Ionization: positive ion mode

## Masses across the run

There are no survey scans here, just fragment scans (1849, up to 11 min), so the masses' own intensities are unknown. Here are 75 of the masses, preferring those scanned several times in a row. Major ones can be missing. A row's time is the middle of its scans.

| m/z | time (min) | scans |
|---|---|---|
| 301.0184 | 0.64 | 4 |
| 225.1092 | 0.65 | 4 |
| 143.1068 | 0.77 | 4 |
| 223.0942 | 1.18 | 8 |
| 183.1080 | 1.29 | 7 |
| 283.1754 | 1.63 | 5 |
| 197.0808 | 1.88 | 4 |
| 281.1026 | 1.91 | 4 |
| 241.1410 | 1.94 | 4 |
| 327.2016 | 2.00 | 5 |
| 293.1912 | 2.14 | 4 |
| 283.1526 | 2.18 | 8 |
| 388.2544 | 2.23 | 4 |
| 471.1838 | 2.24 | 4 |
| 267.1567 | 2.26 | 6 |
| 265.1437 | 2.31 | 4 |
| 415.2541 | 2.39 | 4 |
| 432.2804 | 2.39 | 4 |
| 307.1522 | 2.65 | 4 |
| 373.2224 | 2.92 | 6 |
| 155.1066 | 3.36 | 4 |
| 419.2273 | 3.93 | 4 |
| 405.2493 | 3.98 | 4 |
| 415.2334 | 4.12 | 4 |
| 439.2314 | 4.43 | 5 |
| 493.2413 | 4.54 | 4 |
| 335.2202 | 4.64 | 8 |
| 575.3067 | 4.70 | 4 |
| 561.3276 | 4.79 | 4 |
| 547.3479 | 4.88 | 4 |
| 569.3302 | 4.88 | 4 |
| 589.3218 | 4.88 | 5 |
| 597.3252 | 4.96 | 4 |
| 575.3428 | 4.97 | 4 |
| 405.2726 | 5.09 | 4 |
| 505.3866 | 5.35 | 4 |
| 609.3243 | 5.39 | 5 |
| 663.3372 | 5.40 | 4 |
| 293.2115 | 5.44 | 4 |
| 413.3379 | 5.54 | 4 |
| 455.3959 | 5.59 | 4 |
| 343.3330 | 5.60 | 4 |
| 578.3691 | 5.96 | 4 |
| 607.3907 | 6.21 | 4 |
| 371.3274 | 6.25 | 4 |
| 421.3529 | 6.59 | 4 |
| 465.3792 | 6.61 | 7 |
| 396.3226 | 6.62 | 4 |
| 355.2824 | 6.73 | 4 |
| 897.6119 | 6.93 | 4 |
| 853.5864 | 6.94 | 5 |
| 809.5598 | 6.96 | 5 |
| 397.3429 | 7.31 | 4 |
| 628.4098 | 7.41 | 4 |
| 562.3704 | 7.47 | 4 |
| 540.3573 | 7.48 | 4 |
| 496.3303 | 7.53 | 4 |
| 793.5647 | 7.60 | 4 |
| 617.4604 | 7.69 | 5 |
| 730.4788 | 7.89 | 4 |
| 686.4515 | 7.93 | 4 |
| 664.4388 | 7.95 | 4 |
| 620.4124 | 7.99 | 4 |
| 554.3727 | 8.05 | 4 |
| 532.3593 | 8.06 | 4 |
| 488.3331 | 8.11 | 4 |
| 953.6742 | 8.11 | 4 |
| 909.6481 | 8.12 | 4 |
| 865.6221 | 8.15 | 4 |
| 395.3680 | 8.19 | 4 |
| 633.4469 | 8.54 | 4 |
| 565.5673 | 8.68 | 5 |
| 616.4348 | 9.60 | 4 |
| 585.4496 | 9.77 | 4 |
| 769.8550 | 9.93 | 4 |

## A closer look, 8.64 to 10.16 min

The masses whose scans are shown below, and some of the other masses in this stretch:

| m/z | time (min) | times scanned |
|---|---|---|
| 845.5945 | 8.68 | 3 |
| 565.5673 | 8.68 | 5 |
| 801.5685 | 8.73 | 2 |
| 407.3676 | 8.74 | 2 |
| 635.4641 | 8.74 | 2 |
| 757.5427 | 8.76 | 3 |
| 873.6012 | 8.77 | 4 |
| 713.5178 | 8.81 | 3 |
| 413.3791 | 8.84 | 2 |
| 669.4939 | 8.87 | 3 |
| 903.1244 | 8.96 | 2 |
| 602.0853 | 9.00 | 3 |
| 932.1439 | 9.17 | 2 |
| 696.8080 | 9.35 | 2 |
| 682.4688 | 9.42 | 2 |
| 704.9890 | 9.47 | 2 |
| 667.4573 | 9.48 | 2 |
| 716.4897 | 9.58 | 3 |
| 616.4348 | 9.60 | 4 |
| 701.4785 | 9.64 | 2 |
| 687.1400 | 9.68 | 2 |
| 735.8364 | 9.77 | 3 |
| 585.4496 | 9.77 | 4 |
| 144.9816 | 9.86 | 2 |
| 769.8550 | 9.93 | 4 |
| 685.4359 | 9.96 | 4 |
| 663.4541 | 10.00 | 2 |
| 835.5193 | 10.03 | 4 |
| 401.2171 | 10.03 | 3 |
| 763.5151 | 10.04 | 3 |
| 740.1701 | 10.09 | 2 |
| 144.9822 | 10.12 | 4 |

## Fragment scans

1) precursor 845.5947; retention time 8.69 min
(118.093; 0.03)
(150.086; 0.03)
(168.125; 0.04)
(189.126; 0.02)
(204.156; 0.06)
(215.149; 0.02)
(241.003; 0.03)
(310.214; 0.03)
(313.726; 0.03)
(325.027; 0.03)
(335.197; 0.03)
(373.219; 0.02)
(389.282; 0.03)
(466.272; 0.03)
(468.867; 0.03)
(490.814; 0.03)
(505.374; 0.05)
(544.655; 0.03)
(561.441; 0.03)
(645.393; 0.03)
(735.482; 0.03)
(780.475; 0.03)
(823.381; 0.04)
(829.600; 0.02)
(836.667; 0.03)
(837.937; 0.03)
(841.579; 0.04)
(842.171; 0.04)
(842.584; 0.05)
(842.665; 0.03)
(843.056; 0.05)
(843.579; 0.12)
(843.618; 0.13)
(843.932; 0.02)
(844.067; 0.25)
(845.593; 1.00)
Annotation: Best ion formula, uncertain: C44H86NaO13+. A better scan would help confirm this.

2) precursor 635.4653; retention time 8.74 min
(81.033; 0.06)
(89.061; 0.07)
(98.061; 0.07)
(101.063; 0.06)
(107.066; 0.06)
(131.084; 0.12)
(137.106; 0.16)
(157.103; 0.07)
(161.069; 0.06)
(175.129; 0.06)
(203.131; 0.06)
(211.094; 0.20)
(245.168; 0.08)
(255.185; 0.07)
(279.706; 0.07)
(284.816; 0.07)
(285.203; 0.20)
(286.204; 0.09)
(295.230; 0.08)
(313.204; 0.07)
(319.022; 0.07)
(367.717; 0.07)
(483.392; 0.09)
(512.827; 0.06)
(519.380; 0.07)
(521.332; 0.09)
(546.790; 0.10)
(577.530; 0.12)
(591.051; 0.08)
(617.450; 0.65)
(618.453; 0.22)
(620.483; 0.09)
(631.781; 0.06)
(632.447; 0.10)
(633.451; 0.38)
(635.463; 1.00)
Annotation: Best ion formula, uncertain: C39H64NaO5+.

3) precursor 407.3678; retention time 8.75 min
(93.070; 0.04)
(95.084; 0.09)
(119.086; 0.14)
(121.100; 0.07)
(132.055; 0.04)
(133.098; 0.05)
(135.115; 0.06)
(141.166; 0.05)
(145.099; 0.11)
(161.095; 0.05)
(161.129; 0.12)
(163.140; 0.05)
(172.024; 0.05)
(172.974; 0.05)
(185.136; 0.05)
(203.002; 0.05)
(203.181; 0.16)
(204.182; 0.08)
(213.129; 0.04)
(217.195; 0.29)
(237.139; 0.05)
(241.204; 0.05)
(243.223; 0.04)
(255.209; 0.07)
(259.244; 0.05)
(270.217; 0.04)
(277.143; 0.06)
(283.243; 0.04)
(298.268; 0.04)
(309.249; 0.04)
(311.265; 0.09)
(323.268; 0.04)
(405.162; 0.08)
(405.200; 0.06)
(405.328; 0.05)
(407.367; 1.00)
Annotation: The ion is C30H47+. A better scan would help confirm this.

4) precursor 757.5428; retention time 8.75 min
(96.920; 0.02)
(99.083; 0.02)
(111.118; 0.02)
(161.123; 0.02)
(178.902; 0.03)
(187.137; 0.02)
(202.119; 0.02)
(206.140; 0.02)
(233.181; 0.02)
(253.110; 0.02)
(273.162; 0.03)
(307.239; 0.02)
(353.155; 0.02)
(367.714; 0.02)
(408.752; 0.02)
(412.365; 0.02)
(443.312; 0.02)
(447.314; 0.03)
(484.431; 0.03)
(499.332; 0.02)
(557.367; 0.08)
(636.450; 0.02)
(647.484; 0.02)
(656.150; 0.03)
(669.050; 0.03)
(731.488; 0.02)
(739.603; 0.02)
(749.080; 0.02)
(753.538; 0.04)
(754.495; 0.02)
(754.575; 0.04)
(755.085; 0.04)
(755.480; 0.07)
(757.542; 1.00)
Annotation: Best ion formula, uncertain: C40H78NaO11+. This ion alone may not settle the call.

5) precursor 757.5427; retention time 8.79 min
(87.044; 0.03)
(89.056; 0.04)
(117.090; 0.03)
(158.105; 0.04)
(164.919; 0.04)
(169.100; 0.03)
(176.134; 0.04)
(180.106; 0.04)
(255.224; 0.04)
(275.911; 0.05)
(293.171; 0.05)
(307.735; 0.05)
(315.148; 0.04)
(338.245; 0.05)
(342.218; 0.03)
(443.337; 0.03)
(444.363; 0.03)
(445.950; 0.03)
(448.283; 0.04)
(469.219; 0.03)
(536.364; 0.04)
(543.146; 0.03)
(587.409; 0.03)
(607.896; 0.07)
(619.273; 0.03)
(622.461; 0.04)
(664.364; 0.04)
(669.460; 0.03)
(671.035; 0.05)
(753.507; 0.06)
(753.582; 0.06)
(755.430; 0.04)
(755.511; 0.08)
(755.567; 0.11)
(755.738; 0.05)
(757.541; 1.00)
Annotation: Best ion formula, uncertain: C40H78NaO11+. This ion alone may not settle the call.

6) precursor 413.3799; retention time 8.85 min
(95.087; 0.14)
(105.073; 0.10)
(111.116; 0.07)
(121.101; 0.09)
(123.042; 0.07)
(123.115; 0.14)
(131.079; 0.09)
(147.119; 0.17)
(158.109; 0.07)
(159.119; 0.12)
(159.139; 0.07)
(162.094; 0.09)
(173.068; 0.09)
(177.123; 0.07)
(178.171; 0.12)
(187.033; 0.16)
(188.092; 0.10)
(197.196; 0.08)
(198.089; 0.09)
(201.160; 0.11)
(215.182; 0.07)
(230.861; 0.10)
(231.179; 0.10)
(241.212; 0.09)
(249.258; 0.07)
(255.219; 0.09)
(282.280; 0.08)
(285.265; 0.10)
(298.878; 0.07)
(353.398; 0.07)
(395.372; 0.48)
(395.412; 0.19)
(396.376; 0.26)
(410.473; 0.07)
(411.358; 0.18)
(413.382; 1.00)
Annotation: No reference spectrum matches. No confident formula. Fragments with one fitting formula: 121.101 C9H13+, 111.116 C8H15+.

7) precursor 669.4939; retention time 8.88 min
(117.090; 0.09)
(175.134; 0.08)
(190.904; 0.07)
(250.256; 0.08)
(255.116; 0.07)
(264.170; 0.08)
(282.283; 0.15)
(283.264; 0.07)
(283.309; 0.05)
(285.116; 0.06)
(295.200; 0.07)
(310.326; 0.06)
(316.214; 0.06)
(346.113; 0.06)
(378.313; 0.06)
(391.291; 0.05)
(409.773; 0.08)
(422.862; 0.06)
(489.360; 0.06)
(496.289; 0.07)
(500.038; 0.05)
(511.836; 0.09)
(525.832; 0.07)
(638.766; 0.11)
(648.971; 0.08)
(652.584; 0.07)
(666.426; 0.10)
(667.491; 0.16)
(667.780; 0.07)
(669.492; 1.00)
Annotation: Best ion formula, uncertain: C35H71N2NaO6P+.

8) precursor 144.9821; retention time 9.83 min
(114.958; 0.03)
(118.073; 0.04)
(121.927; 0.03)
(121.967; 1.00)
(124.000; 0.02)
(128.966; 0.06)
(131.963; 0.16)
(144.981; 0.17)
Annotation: Likely inorganic or metal-containing ion.

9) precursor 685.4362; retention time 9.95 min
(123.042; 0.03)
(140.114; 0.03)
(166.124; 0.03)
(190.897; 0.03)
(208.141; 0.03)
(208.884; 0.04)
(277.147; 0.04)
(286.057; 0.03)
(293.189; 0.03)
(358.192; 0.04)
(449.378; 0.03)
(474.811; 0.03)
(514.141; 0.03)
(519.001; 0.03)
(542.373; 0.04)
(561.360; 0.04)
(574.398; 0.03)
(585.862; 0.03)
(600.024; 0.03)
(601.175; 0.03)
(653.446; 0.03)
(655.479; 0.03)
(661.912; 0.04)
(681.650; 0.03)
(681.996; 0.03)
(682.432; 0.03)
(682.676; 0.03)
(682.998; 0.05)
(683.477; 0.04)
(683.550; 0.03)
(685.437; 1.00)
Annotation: The ion is C42H63NaO4P+. This ion alone may not settle the call.

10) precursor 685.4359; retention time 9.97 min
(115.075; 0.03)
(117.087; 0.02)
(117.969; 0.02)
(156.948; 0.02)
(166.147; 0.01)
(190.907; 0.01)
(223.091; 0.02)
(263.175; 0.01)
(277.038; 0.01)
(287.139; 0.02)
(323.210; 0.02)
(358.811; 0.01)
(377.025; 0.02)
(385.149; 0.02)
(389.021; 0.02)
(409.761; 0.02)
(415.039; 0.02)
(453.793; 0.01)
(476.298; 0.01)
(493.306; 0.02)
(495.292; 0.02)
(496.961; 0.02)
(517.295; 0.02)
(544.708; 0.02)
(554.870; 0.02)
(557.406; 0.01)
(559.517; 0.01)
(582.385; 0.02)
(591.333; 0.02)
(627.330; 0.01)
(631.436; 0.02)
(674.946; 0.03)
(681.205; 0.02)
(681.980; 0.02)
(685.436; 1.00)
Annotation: The ion is C42H63NaO4P+. This ion alone may not settle the call.

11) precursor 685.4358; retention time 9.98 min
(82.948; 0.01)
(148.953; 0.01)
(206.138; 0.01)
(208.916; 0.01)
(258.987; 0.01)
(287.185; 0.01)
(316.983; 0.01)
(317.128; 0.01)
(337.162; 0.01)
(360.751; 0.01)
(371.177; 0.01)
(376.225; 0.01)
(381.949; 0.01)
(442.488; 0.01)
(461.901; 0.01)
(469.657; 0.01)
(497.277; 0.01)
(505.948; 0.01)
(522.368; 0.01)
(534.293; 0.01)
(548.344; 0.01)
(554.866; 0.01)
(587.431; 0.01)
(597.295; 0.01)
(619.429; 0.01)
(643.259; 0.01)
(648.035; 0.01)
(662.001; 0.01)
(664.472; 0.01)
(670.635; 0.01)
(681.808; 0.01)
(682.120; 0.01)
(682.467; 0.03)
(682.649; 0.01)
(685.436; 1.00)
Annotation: The ion is C42H63NaO4P+. This ion alone may not settle the call.

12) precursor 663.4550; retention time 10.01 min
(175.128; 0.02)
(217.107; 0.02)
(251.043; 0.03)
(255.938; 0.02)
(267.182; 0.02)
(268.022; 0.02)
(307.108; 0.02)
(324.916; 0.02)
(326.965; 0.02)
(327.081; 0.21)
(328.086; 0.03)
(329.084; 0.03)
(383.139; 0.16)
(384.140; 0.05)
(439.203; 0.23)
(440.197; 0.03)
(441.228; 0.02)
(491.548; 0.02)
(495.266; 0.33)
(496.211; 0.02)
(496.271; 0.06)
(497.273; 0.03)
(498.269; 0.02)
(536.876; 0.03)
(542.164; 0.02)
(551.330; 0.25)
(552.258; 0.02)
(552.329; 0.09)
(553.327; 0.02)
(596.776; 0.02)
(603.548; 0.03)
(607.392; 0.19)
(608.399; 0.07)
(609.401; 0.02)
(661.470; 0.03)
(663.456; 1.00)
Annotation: [M+H]+ of C42H63O4P, probably Tris(2,4-di-tert-butylphenyl)phosphate, CC(C)(C)c1ccc(OP(=O)(Oc2ccc(C(C)(C)C)cc2C(C)(C)C)Oc2ccc(C(C)(C)C)cc2C(C)(C)C)c(C(C)(C)C)c1. Class: Organic phosphoric acids and derivatives.
Ranked candidates for C42H63O4P [M+H]+: 0.80 Tris(2,4-di-tert-butylphenyl)phosphate, CC(C)(C)c1ccc(OP(=O)(Oc2ccc(C(C)(C)C)cc2C(C)(C)C)Oc2ccc(C(C)(C)C)cc2C(C)(C)C)c(C(C)(C)C)c1 | 0.20 something else
Peak assignments: 663.456 C42H64O4P+ precursor | 608.399 C38H57O4P+• | 607.392 C38H56O4P+ loss of C4H8 | 495.266 C30H40O4P+ loss of C12H24 | 439.203 C26H32O4P+ | 383.139 C22H24O4P+ | 307.108 C16H20O4P+

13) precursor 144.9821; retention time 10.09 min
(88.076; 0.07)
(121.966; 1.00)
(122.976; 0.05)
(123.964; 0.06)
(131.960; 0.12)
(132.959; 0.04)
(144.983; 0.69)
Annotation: Likely inorganic or metal-containing ion.

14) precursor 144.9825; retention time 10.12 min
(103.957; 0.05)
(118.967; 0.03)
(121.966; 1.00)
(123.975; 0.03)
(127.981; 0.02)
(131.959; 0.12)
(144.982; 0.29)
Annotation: Likely inorganic or metal-containing ion.

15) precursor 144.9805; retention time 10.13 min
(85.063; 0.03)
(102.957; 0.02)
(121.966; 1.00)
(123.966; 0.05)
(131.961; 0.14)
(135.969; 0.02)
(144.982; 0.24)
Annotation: Likely inorganic or metal-containing ion.

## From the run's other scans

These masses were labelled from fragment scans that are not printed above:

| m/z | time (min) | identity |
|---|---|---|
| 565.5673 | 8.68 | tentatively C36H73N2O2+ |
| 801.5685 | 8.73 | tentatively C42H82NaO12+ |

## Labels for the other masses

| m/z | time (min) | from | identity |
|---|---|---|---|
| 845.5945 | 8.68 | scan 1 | tentatively C44H86NaO13+ |
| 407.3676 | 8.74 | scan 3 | probably C30H47+ |
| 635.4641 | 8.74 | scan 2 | tentatively C39H64NaO5+ |
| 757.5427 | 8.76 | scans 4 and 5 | tentatively C40H78NaO11+ |
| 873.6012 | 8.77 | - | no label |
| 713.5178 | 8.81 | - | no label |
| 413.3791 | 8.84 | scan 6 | no label |
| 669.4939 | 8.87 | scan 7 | tentatively C35H71N2NaO6P+ |
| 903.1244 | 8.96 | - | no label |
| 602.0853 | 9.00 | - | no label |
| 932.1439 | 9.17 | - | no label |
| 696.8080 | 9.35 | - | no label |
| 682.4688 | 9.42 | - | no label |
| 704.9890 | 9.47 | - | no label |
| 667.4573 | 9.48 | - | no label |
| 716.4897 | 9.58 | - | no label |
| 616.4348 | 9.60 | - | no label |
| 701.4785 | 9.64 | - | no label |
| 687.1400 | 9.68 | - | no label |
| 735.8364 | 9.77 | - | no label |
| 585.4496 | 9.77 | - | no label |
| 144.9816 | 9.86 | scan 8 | probably an inorganic or metal-containing ion |
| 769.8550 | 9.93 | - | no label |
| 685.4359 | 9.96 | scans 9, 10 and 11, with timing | probably [M+Na]+ of the molecule that gives 663.4541 (likely Tris(2,4-di-tert-butylphenyl)phosphate), usually a lab contaminant |
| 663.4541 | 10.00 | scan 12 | likely Tris(2,4-di-tert-butylphenyl)phosphate, C42H63O4P [M+H]+, usually a lab contaminant |
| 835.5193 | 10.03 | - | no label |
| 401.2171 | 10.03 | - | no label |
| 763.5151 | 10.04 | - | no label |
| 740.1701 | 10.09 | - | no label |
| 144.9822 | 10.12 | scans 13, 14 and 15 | probably an inorganic or metal-containing ion |

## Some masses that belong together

- At 10.00 min, 2 masses probably come from one molecule, likely Tris(2,4-di-tert-butylphenyl)phosphate (C42H63O4P), usually a lab contaminant: 663.4541 [M+H]+ and 685.4359 [M+Na]+.